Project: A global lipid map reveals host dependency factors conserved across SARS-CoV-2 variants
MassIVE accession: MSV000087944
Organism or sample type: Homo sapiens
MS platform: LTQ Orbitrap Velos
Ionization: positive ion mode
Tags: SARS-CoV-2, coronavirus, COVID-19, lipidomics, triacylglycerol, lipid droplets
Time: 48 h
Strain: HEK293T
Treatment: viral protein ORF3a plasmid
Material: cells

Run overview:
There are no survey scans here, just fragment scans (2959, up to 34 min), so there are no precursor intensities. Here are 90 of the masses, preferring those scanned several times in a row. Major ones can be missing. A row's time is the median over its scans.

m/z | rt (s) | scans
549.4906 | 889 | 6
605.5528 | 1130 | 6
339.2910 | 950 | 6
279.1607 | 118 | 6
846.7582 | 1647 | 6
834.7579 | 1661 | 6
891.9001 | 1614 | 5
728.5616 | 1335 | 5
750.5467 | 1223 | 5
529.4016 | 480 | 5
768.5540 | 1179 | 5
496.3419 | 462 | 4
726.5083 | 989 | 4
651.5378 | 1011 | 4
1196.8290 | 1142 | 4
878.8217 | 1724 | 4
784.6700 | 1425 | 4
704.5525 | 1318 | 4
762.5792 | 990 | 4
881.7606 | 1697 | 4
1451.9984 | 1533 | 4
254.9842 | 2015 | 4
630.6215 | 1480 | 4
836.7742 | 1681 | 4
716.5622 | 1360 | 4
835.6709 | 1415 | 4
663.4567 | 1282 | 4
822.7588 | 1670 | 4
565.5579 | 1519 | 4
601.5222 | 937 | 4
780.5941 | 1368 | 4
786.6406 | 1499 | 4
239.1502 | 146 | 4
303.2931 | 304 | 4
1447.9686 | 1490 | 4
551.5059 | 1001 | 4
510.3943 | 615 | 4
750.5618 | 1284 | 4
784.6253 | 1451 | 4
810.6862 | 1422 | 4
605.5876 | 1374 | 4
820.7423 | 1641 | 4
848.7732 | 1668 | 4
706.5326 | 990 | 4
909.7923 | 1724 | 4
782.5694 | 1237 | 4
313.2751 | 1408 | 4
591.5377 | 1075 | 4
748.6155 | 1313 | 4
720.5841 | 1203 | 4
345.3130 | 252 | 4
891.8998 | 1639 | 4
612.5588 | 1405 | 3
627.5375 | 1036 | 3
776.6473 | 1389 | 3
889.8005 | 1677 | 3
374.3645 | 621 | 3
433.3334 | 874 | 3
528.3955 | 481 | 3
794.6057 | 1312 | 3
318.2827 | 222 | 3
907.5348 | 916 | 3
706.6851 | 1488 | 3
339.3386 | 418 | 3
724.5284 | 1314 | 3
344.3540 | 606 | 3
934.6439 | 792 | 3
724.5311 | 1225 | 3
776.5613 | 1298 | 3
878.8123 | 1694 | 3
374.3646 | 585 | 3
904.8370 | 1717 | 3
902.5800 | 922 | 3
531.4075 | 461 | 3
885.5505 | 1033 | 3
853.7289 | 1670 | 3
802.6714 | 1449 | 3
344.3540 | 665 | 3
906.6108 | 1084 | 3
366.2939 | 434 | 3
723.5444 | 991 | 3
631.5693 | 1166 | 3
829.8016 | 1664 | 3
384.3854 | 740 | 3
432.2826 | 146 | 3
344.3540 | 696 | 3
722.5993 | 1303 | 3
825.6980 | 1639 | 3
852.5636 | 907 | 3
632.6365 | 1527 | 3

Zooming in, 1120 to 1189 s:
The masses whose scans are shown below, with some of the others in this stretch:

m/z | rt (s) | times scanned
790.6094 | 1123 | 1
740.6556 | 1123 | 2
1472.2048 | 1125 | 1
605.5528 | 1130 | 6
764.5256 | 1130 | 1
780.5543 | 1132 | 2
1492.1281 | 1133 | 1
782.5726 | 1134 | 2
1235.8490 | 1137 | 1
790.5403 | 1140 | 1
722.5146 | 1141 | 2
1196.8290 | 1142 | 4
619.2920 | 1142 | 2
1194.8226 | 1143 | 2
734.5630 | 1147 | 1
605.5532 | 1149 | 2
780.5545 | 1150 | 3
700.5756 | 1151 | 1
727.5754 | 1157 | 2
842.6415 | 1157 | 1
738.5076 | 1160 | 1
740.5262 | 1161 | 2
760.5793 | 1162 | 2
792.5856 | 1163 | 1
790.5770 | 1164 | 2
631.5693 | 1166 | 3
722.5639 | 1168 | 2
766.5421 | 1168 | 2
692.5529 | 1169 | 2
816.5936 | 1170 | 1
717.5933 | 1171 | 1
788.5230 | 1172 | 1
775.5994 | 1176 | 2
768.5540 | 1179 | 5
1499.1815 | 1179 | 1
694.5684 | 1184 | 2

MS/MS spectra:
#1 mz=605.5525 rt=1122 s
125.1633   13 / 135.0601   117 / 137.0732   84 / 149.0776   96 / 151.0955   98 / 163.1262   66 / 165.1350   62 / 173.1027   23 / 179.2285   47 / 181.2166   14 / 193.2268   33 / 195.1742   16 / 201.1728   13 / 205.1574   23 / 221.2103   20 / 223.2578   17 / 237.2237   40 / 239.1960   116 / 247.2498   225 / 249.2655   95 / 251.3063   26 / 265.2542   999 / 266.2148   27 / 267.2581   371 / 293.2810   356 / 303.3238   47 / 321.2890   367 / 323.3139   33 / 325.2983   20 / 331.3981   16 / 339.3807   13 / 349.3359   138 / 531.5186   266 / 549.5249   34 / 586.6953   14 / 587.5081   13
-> Ion formula probably C39H73O4+.

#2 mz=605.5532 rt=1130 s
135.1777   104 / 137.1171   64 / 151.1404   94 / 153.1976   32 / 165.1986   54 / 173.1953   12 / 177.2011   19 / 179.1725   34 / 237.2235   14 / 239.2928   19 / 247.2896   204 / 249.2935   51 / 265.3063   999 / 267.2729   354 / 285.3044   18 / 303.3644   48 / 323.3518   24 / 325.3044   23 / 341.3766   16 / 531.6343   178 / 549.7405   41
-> Ion formula probably C39H73O4+. Much of the strong signal is not assigned to this ion.

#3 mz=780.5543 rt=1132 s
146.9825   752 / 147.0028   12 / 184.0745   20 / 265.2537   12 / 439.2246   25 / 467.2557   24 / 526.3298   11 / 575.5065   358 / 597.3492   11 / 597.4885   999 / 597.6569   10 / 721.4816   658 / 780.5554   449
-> C42H80NNaO8P+; most likely C42H80NO8P as [M+Na]+. No structure assigned. Estimated probability 0.83. Likely class: Glycerophospholipids.
Fragment ions: 146.9825 C2H5NaO4P+ | 575.5065 C37H67O4+ | 721.4816 C39H71NaO8P+ loss of C3H9N | 780.5554 precursor

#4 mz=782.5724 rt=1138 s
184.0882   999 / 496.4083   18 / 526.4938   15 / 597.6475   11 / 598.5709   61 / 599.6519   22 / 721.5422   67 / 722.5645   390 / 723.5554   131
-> Ion formula probably C44H81NO8P+. A better scan would help confirm this.

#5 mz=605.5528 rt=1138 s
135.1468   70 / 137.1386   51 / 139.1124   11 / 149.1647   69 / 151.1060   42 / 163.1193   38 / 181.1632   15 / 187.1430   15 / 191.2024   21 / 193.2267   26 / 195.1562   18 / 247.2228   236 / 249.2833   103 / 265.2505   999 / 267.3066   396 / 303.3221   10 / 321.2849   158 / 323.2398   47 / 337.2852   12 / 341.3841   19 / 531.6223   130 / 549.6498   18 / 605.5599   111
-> Ion formula probably C39H73O4+.

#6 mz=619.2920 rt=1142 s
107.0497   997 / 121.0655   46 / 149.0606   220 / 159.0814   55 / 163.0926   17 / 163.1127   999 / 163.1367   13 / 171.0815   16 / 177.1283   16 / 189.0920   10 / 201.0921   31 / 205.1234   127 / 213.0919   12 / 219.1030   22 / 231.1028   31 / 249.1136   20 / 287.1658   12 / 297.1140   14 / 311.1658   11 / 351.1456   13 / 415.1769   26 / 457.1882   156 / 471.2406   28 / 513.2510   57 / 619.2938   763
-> Ranked ion formulas (unconfirmed): C36H43O9+, score 0.51. If right, neutral C36H42O9, [M+H]+. If C36H43O9+: assigned ions: 513.2510 C29H37O8+, 457.1882 C25H29O8+, 205.1234 C13H17O2+, 163.1127 C11H15O+, 159.0814 C11H11O+, 149.0606 C9H9O2+, 121.0655 C8H9O+, 107.0497 C7H7O+. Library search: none.

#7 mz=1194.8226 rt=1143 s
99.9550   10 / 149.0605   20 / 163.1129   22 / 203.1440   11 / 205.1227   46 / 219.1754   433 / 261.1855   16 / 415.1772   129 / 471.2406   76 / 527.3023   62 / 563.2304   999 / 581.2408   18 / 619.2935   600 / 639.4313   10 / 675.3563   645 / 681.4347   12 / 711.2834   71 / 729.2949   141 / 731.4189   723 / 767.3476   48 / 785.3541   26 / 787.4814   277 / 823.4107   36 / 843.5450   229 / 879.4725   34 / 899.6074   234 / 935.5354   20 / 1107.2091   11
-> Ion formula probably C73H112NO12+. Estimated probability 0.35.
Fragment ions: 205.1227 C13H17O2+ | 219.1754 C15H23O+ | 415.1772 C23H27O7+ | 471.2406 C27H35O7+ | 675.3563 C40H51O9+ | 729.2949 C41H45O12+ | 731.4189 C44H59O9+ | 787.4814 C48H67O9+ | 843.5450 C52H75O9+ | 899.6074 C56H83O9+

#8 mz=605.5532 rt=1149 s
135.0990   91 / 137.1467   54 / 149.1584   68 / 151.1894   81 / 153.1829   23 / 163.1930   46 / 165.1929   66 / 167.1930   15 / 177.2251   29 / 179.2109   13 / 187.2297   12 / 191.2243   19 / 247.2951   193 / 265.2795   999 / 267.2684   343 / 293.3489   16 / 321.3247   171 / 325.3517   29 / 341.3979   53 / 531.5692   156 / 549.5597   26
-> Ion formula probably C39H73O4+. Much of the strong signal is not assigned to this ion.

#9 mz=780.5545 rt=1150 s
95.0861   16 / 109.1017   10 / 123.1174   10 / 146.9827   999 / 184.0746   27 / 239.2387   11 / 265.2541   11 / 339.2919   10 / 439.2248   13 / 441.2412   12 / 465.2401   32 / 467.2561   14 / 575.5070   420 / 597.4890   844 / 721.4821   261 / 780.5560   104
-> C42H80NNaO8P+; most likely C42H80NO8P as [M+Na]+. No structure assigned. Estimated probability 0.83. Likely class: Glycerophospholipids.
Fragment ions: 146.9827 C2H5NaO4P+ | 575.5070 C37H67O4+ | 721.4821 C39H71NaO8P+ loss of C3H9N | 780.5560 precursor

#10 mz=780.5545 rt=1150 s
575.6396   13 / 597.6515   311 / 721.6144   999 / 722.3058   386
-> Ion formula C42H80NNaO8P+; adduct and structure open. A better scan would help confirm this. Much of the strong signal is not assigned to this ion.

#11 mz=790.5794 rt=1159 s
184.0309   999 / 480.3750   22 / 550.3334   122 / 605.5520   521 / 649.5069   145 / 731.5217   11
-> Ion formula probably C46H81NO7P+. A better scan would help confirm this. Estimated probability 0.76.
Fragment ions: 550.3334 C30H49NO6P+ | 605.5520 C39H73O4+

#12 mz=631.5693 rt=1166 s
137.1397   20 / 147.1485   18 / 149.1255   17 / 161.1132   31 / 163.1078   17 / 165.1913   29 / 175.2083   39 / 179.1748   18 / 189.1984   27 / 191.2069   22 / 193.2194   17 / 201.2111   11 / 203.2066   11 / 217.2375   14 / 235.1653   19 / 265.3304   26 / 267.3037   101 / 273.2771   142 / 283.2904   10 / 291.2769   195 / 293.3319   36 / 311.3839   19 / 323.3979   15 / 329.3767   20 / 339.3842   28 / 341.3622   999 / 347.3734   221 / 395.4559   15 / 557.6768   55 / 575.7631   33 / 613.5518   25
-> Ion formula probably C41H75O4+. A better scan would help confirm this. Much of the strong signal is not assigned to this ion.

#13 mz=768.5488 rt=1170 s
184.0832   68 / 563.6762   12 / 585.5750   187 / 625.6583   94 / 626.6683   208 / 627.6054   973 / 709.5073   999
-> Ion formula C43H77NO8P+; adduct and structure open. The selected precursor is its M+2 isotope peak.

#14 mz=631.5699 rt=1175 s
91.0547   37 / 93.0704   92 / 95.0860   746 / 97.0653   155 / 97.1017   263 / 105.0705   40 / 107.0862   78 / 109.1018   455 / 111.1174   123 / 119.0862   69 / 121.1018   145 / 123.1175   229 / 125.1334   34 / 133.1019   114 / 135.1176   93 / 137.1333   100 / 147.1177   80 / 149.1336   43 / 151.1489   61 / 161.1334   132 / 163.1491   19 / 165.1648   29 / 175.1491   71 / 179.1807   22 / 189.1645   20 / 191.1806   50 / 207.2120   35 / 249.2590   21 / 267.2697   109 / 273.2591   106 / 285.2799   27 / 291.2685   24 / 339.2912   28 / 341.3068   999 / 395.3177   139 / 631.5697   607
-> C41H75O4+; most likely C41H76O5 as [M+H-H2O]+. No structure assigned. Estimated probability 0.91. Likely class: Glycerolipids.
Fragment ions: 93.0704 C7H9+ | 95.0860 C7H11+ | 97.0653 C6H9O+ | 97.1017 C7H13+ | 105.0705 C8H9+ | 107.0862 C8H11+ | 109.1018 C8H13+ | 111.1174 C8H15+ | 119.0862 C9H11+ | 121.1018 C9H13+ | 123.1175 C9H15+ | 133.1019 C10H13+ | 135.1176 C10H15+ | 137.1333 C10H17+ | 147.1177 C11H15+ | 149.1336 C11H17+ | 151.1489 C11H19+ | 161.1334 C12H17+ | 175.1491 C13H19+ | 191.1806 C14H23+ | 267.2697 C18H35O+ | 273.2591 C20H33+ | 341.3068 C21H41O3+ | 395.3177 C24H43O4+ | 631.5697 precursor

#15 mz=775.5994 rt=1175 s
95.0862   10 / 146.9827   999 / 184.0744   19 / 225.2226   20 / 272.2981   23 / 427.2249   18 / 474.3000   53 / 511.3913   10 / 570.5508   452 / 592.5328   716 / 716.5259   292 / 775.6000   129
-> Ion formula C42H84N2O8P+; adduct and structure open. Estimated probability 0.90. Likely class: Glycerophospholipids. A better scan would help confirm this.
Fragment ions: 474.3000 C24H45NO6P+ | 592.5328 C37H70NO4+ | 716.5259 C39H75NO8P+ loss of C3H9N | 775.6000 precursor

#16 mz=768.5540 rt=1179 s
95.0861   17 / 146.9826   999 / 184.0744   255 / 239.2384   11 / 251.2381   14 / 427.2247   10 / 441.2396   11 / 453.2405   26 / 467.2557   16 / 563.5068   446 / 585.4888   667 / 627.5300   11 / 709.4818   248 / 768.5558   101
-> C41H80NNaO8P+; most likely C41H80NO8P as [M+Na]+. No structure assigned. Estimated probability 0.74. Likely class: Glycerophospholipids.
Fragment ions: 146.9826 C2H5NaO4P+ | 563.5068 C36H67O4+ | 709.4818 C38H71NaO8P+ loss of C3H9N | 768.5558 precursor

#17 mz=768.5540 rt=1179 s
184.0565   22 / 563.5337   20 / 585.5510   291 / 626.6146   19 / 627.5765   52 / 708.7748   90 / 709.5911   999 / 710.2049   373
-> Ion formula probably C41H80NNaO8P+. A better scan would help confirm this. Much of the strong signal is not assigned to this ion.

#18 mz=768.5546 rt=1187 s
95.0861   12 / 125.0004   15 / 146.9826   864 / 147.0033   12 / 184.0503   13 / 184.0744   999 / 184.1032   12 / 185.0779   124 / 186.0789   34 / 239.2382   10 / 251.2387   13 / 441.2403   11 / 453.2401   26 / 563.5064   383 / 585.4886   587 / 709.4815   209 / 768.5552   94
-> Ion formula probably C41H80NNaO8P+. Estimated probability 0.74. Likely class: Glycerophospholipids.
Fragment ions: 146.9826 C2H5NaO4P+ | 563.5064 C36H67O4+ | 709.4815 C38H71NaO8P+ loss of C3H9N | 768.5552 precursor

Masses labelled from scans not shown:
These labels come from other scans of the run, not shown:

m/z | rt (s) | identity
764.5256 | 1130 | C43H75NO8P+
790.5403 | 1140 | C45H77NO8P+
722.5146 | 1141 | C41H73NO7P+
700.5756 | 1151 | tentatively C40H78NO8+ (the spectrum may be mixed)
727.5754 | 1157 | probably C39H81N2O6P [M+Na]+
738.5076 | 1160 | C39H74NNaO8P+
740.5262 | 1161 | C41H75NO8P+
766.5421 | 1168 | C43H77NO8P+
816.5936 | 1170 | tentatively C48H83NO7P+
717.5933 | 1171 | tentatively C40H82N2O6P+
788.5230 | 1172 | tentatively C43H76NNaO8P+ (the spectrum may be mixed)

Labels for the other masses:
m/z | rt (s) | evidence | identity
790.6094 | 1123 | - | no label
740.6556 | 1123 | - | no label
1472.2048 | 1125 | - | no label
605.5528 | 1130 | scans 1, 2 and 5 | tentatively C39H73O4+
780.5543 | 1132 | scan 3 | probably C42H80NO8P [M+Na]+
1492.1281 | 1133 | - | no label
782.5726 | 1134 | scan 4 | tentatively C44H81NO8P+
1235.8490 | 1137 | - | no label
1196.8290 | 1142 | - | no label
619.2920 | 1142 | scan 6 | no label
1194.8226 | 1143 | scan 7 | tentatively C73H112NO12+
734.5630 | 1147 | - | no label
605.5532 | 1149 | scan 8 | tentatively C39H73O4+ (the spectrum may be mixed)
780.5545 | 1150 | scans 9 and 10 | probably C42H80NO8P [M+Na]+
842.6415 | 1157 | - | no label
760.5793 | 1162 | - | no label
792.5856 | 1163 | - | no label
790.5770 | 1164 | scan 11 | tentatively C46H81NO7P+
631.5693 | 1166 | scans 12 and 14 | probably C41H76O5 [M+H-H2O]+
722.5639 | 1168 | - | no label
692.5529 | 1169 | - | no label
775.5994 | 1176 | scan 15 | probably C42H84N2O8P+
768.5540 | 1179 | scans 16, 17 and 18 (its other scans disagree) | probably C41H80NO8P [M+Na]+
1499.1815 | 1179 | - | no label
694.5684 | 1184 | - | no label